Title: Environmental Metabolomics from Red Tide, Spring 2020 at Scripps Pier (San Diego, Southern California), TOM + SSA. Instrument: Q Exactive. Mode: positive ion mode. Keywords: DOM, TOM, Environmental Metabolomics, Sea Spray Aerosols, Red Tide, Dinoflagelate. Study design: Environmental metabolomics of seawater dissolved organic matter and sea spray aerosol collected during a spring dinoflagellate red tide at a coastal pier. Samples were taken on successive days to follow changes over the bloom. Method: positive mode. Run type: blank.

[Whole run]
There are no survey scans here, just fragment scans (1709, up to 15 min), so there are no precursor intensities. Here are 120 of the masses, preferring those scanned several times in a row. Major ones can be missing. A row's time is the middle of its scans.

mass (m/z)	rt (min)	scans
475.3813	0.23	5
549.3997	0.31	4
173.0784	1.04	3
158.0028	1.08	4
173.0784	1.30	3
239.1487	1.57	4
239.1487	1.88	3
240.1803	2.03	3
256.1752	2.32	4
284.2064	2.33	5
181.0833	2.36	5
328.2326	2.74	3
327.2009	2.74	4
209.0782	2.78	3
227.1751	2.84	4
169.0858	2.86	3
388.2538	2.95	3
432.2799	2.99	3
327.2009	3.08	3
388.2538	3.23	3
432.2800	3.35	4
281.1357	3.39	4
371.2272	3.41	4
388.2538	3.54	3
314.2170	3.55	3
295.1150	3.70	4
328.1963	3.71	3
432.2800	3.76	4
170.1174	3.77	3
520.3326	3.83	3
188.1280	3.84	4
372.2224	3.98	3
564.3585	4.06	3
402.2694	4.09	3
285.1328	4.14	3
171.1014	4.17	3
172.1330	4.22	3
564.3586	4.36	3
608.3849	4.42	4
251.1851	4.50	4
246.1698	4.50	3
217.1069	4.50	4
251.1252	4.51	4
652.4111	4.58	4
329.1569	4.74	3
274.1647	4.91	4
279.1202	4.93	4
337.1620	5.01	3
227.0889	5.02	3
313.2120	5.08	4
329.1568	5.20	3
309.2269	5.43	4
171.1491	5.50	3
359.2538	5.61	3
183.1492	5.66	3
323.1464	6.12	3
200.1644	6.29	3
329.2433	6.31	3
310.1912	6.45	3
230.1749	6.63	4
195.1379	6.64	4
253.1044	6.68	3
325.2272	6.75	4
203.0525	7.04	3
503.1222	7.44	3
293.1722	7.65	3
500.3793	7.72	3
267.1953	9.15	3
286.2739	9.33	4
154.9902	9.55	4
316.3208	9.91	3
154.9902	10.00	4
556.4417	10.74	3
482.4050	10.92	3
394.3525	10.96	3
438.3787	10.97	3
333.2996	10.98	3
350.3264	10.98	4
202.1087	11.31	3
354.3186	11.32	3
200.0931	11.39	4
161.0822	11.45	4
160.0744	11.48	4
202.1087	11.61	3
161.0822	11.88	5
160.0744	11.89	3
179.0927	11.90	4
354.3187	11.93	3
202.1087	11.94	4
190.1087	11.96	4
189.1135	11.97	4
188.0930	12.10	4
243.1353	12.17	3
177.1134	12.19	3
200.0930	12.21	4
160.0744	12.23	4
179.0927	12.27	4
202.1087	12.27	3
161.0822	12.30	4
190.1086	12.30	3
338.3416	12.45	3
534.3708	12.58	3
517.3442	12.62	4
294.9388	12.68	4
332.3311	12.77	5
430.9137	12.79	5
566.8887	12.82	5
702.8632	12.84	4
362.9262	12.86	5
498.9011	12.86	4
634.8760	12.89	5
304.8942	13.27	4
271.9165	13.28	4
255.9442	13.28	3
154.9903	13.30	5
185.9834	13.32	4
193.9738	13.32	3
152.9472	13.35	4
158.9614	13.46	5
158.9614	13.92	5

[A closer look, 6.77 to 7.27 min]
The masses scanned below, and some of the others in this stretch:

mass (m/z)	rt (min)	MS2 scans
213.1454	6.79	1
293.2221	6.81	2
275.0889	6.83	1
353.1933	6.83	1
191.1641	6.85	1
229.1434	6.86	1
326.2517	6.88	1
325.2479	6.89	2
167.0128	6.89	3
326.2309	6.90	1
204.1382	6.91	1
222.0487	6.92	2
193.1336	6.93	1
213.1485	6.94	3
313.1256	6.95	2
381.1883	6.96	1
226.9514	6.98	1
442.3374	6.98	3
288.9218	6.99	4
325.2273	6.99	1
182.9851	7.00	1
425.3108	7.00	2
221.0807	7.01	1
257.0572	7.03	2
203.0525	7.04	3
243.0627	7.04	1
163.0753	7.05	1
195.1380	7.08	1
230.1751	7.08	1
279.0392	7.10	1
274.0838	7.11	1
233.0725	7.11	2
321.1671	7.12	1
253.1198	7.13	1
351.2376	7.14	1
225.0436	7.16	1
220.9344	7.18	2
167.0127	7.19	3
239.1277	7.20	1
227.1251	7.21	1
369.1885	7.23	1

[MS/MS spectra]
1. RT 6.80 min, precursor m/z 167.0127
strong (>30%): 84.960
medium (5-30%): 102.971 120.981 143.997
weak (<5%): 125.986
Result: Likely inorganic or metal-containing ion. (p = 0.80)

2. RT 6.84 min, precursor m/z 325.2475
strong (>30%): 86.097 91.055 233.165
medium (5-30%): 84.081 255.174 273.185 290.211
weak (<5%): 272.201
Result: By mass alone: 91.055 C7H7+, 86.097 C5H12N+, 84.081 C5H10N+. Commonly read as 91.055 (benzyl or tropylium), 86.097 (leucine or isoleucine immonium), though other structures fit. No formula scored well. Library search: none.

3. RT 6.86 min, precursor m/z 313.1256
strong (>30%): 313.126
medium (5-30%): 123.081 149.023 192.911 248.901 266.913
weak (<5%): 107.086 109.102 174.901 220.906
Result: Tentative composition C13H22NaO7+. This spectrum alone may not be enough to confirm it. (p = 0.54).
Peaks:
- 107.086 = C8H11+
- 109.102 = C8H13+
- 123.081 = C8H11O+
- 149.023 = C8H5O3+
- 313.126 = C13H22NaO7+ (precursor)

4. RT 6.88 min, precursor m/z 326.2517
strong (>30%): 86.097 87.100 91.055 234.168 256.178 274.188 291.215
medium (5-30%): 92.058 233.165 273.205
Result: Mass differences fit H2O + NH3 to 291.215. By mass alone: 91.055 C7H7+, 86.097 C5H12N+. Commonly read as 91.055 (benzyl or tropylium), 86.097 (leucine or isoleucine immonium), though other structures fit. No formula scored well. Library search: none.

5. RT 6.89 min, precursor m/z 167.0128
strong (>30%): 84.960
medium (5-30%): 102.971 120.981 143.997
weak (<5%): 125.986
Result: Likely inorganic or metal-containing ion. (p = 0.80)

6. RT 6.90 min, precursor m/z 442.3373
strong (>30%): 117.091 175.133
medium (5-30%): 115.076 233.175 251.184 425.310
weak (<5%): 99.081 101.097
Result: Likely PPG (7), CC(O)COC(C)COC(C)COC(C)COC(C)COC(C)COC(C)CO (C21H44O8, [M+NH4]+). (p = 0.76). Class: Organooxygen compounds.
Structure candidates for C21H44O8 [M+NH4]+, most likely first:
- PPG (7), CC(O)COC(C)COC(C)COC(C)COC(C)COC(C)COC(C)CO 0.76
- CC(O)COCC(C)OCC(C)OCC(C)OCC(C)OCC(C)OCC(C)O 0.04
- something else 0.20
Peaks:
- 115.076 = C6H11O2+
- 117.091 = C6H13O2+
- 175.133 = C9H19O3+
- 233.175 = C12H25O4+

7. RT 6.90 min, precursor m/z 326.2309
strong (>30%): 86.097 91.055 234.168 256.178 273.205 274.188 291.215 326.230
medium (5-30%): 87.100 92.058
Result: Tentative composition C21H29N2O+. What was isolated is the M+1 isotope of that ion.

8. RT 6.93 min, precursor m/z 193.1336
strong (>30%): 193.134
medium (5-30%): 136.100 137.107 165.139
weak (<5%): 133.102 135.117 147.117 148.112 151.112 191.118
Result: Ion C11H17N2O+, likely [M+H]+ of C11H16N2O; structure open. (p = 0.88).
Structure candidates for C11H16N2O [M+H]+, most likely first:
- 2-amino-4-(diethylamino)benzaldehyde, CCN(CC)c1ccc(C=O)c(N)c1 0.20
- something else 0.80
Peaks:
- 133.102 = C10H13+
- 135.117 = C10H15+
- 136.100 = C8H12N2+•
- 137.107 = C8H13N2+
- 148.112 = C10H14N+
- 151.112 = C10H15O+
- 165.139 = C10H17N2+
- 193.134 = C11H17N2O+ (precursor)

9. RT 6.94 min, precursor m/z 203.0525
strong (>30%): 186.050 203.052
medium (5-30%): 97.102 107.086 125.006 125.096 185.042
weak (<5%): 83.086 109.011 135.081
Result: Tentatively Diphenylsulfoxide, [O-][S+](c1ccccc1)c1ccccc1 (C12H10OS, [M+H]+). (p = 0.69).
Structure candidates for C12H10OS [M+H]+, most likely first:
- Diphenylsulfoxide, [O-][S+](c1ccccc1)c1ccccc1 0.69
- something else 0.31
Peaks:
- 109.011 = C6H5S+
- 125.006 = C6H5OS+
- 185.042 = C12H9S+
- 186.050 = C12H10S+•
- 203.052 = C12H11OS+ (precursor)

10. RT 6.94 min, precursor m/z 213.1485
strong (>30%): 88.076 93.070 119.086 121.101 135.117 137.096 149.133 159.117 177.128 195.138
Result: Ion C12H21O3+, likely [M+H]+ of C12H20O3; structure open. (p = 0.87).
Peaks:
- 93.070 = C7H9+
- 119.086 = C9H11+
- 121.101 = C9H13+
- 135.117 = C10H15+
- 137.096 = C9H13O+
- 149.133 = C11H17+
- 159.117 = C12H15+
- 177.128 = C12H17O+
- 195.138 = C12H19O2+

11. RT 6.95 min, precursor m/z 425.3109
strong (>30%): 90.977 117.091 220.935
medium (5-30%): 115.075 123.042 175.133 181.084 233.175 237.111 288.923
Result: Elutes with scan 6, and together they fit one molecule, C21H44O8, as [M+NH4]+ there and [M+H]+ here. Tentatively PPG (7), CC(O)COC(C)COC(C)COC(C)COC(C)COC(C)COC(C)CO (C21H44O8, [M+H]+).

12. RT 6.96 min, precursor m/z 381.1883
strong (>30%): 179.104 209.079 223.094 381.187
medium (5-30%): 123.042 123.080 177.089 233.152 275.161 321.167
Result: By mass alone: 123.080 C8H11O+. No formula scored well. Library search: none.

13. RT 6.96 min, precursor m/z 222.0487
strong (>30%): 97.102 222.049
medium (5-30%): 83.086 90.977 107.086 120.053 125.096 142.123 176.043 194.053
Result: Tentative composition C8H17BrNO+. This spectrum alone may not be enough to confirm it.

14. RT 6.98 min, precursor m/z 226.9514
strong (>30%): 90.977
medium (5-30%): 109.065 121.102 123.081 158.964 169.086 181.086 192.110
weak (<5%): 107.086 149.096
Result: No formula scored well. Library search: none.

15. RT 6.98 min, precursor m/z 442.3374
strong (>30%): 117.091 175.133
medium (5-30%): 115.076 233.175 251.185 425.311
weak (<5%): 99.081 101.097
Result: Likely PPG (7), CC(O)COC(C)COC(C)COC(C)COC(C)COC(C)COC(C)CO (C21H44O8, [M+NH4]+). (p = 0.76).
Structure candidates for C21H44O8 [M+NH4]+, most likely first:
- PPG (7), CC(O)COC(C)COC(C)COC(C)COC(C)COC(C)COC(C)CO 0.76
- CC(O)COCC(C)OCC(C)OCC(C)OCC(C)OCC(C)OCC(C)O 0.04
- something else 0.20
Peaks:
- 99.081 = C6H11O+
- 115.076 = C6H11O2+
- 117.091 = C6H13O2+
- 175.133 = C9H19O3+
- 233.175 = C12H25O4+
- 251.185 = C12H27O5+

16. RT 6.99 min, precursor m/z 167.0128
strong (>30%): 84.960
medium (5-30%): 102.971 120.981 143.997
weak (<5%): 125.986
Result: Likely inorganic or metal-containing ion. (p = 0.80)

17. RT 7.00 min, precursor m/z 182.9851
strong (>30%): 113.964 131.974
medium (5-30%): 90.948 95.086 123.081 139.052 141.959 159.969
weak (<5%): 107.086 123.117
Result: Likely inorganic or metal-containing ion. A better scan would help confirm this. (p = 0.78)

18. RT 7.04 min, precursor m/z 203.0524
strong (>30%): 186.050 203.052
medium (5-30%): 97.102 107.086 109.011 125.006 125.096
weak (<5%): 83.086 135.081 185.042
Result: Tentatively Diphenylsulfoxide, [O-][S+](c1ccccc1)c1ccccc1 (C12H10OS, [M+H]+). (p = 0.69).
Structure candidates for C12H10OS [M+H]+, most likely first:
- Diphenylsulfoxide, [O-][S+](c1ccccc1)c1ccccc1 0.69
- something else 0.31
Peaks:
- 109.011 = C6H5S+
- 125.006 = C6H5OS+
- 185.042 = C12H9S+
- 186.050 = C12H10S+•
- 203.052 = C12H11OS+ (precursor)

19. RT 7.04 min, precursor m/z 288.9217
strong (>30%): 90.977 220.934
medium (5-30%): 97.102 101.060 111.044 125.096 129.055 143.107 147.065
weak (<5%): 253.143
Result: No formula scored well. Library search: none.

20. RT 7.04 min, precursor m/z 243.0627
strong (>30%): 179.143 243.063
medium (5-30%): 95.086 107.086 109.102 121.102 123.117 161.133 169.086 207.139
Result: The ion is C12H12NaO4+. This ion alone may not settle the call. Much of the strong signal is not assigned to this ion.

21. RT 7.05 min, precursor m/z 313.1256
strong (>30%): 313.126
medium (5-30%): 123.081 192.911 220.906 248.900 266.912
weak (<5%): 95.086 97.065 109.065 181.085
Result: Mass differences fit C5H8O4 to 181.085. By mass alone: 123.081 C8H11O+, 109.065 C7H9O+, 97.065 C6H9O+, 95.086 C7H11+. No formula scored well. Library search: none.

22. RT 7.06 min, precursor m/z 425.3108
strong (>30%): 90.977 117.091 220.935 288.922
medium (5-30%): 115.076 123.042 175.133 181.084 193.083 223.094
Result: Elutes with scan 6, and the two masses fit one molecule, C21H44O8, as [M+NH4]+ there and [M+H]+ here. The ion is then C21H45O8+.

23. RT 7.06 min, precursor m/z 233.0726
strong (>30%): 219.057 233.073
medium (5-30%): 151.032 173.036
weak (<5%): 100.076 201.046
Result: Likely calcium adduct ion: CaC11H15NO2+. (p = 0.71)

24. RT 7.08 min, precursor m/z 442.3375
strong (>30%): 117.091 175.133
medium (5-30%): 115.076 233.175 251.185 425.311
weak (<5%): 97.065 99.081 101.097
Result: Likely PPG (7), CC(O)COC(C)COC(C)COC(C)COC(C)COC(C)COC(C)CO (C21H44O8, [M+NH4]+). (p = 0.76). Class: Organooxygen compounds.
Structure candidates for C21H44O8 [M+NH4]+, most likely first:
- PPG (7), CC(O)COC(C)COC(C)COC(C)COC(C)COC(C)COC(C)CO 0.76
- CC(O)COCC(C)OCC(C)OCC(C)OCC(C)OCC(C)OCC(C)O 0.04
- something else 0.20
Peaks:
- 115.076 = C6H11O2+
- 117.091 = C6H13O2+
- 175.133 = C9H19O3+
- 233.175 = C12H25O4+
- 251.185 = C12H27O5+

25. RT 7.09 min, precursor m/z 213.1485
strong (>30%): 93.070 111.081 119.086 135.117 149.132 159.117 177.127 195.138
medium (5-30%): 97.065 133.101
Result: Ion C12H21O3+, likely [M+H]+ of C12H20O3; structure open. (p = 0.88).
Peaks:
- 93.070 = C7H9+
- 97.065 = C6H9O+
- 111.081 = C7H11O+
- 119.086 = C9H11+
- 133.101 = C10H13+
- 135.117 = C10H15+
- 149.132 = C11H17+
- 159.117 = C12H15+
- 177.127 = C12H17O+
- 195.138 = C12H19O2+

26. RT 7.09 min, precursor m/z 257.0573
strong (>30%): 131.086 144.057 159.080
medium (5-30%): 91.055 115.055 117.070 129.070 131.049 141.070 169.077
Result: Tentative composition C11H14O5P+. (p = 0.61).
Peaks:
- 91.055 = C7H7+
- 115.055 = C9H7+
- 117.070 = C9H9+
- 129.070 = C10H9+
- 131.049 = C9H7O+
- 131.086 = C10H11+
- 141.070 = C11H9+
- 144.057 = C10H8O+•
- 159.080 = C11H11O+

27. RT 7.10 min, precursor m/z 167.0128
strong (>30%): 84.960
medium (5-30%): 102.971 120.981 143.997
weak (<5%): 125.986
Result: Likely inorganic or metal-containing ion. (p = 0.80)

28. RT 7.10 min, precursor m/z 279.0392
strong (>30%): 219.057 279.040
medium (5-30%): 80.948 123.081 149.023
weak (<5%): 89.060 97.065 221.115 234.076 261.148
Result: By mass alone: 149.023 C8H5O3+, 97.065 C6H9O+, 89.060 C4H9O2+. Commonly read as 149.023 (phthalate), though other structures fit. No formula scored well. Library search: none.

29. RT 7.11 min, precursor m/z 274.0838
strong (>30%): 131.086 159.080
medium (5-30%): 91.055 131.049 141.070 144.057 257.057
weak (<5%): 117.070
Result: Tentative composition C11H17NO5P+. (p = 0.63).
Peaks:
- 91.055 = C7H7+
- 117.070 = C9H9+
- 131.049 = C9H7O+
- 131.086 = C10H11+
- 141.070 = C11H9+
- 257.057 = C11H14O5P+

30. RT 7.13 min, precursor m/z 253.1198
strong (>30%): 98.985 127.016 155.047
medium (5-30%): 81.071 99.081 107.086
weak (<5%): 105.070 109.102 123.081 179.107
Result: Ion C10H22O5P+, likely [M+H]+ of C10H21O5P; structure open. (p = 0.76).
Structure candidates for C10H21O5P [M+H]+, most likely first:
- diethoxyphosphoryl hexanoate, CCCCCC(=O)OP(=O)(OCC)OCC 0.06
- diethyl [(1S,2R)-2-hydroxycyclohexyl] phosphate, CCOP(=O)(OCC)OC1CCCCC1O 0.05
- something else 0.89
Peaks:
- 81.071 = C6H9+
- 98.985 = H4O4P+
- 99.081 = C6H11O+
- 105.070 = C8H9+
- 107.086 = C8H11+
- 127.016 = C2H8O4P+
- 155.047 = C4H12O4P+

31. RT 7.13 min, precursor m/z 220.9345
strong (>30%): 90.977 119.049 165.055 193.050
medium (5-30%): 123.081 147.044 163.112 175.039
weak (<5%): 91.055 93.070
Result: No formula scored well. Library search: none.

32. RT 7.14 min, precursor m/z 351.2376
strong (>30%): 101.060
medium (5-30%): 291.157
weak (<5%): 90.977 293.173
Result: By mass alone: 101.060 C5H9O2+. Candidate ion formulas, none certain: C17H35O7+, score 0.63. The first would be C17H34O7 as [M+H]+. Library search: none.

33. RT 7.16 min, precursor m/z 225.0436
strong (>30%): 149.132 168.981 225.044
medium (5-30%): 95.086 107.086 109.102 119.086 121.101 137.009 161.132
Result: Mass differences fit C4H8 to 168.981. No formula scored well. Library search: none.

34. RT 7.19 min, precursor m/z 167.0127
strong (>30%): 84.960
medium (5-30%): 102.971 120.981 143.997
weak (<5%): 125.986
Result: Likely inorganic or metal-containing ion. (p = 0.80)

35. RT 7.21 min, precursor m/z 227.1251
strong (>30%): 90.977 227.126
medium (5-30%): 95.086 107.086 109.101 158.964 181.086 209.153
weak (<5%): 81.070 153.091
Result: Tentative composition C10H20NaO4+. This spectrum alone may not be enough to confirm it. Much of the strong signal is not assigned to this ion.

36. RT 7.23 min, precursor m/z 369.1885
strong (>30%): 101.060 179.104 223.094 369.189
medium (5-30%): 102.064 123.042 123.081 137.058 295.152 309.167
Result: Ion C17H30NaO7+, likely [M+Na]+ of C17H30O7; structure open. (p = 0.85).
Peaks:
- 101.060 = C5H9O2+
- 123.042 = C5H8NaO2+
- 123.081 = C8H11O+
- 137.058 = C6H10NaO2+
- 179.104 = C9H16NaO2+
- 223.094 = C10H16NaO4+
- 295.152 = C14H24NaO5+
- 369.189 = C17H30NaO7+ (precursor)

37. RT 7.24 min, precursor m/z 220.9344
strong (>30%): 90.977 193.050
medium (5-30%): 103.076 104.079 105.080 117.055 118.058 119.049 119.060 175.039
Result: No formula scored well. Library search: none.

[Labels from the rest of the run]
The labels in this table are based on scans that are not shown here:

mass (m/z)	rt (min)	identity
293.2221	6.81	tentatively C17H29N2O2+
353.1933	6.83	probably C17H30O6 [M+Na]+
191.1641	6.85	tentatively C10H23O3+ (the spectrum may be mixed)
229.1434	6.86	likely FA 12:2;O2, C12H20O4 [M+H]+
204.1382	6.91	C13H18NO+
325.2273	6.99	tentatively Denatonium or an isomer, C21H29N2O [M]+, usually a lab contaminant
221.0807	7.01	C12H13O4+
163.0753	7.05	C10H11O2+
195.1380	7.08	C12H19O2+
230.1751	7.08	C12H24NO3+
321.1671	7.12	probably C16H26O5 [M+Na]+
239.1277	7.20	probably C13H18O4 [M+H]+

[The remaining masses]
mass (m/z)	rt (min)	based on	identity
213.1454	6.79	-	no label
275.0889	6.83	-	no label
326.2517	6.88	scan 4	no label
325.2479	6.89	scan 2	no label
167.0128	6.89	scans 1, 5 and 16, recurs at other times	probably an inorganic or metal-containing ion (perhaps background, or a peak's tail)
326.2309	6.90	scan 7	perhaps an isotope peak of C21H29N2O+
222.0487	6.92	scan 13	tentatively C8H17BrNO+
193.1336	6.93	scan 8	probably C11H16N2O [M+H]+
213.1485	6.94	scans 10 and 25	probably C12H20O3 [M+H]+
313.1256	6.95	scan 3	tentatively C13H22NaO7+
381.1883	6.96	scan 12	no label
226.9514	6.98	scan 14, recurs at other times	no label (perhaps background, or a peak's tail)
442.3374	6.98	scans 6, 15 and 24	likely PPG (7), C21H44O8 [M+NH4]+, usually a lab contaminant
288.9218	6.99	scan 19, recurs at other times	no label (perhaps background, or a peak's tail)
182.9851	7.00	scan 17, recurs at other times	probably an inorganic or metal-containing ion (perhaps background, or a peak's tail)
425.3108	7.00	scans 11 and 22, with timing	probably [M+H]+ of the molecule that gives 442.3374 (likely PPG (7)), usually a lab contaminant
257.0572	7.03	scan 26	tentatively C11H14O5P+
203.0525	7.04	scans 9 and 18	tentatively Diphenylsulfoxide, C12H10OS [M+H]+, usually a lab contaminant
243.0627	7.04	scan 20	probably C12H12NaO4+ (the spectrum may be mixed)
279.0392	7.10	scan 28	no label
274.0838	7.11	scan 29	tentatively C11H17NO5P+
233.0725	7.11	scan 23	probably a calcium adduct ion
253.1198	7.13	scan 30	probably C10H21O5P [M+H]+
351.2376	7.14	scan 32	no label
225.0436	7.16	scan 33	no label
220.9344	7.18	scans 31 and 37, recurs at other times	no label (perhaps background, or a peak's tail)
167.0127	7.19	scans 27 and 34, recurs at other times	probably an inorganic or metal-containing ion (perhaps background, or a peak's tail)
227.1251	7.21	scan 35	tentatively C10H20NaO4+ (the spectrum may be mixed)
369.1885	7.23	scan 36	probably C17H30O7 [M+Na]+

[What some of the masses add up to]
- At 6.98 min, 2 masses probably come from one molecule, likely PPG (7) (C21H44O8), usually a lab contaminant: 442.3374 [M+NH4]+ and 425.3108 [M+H]+.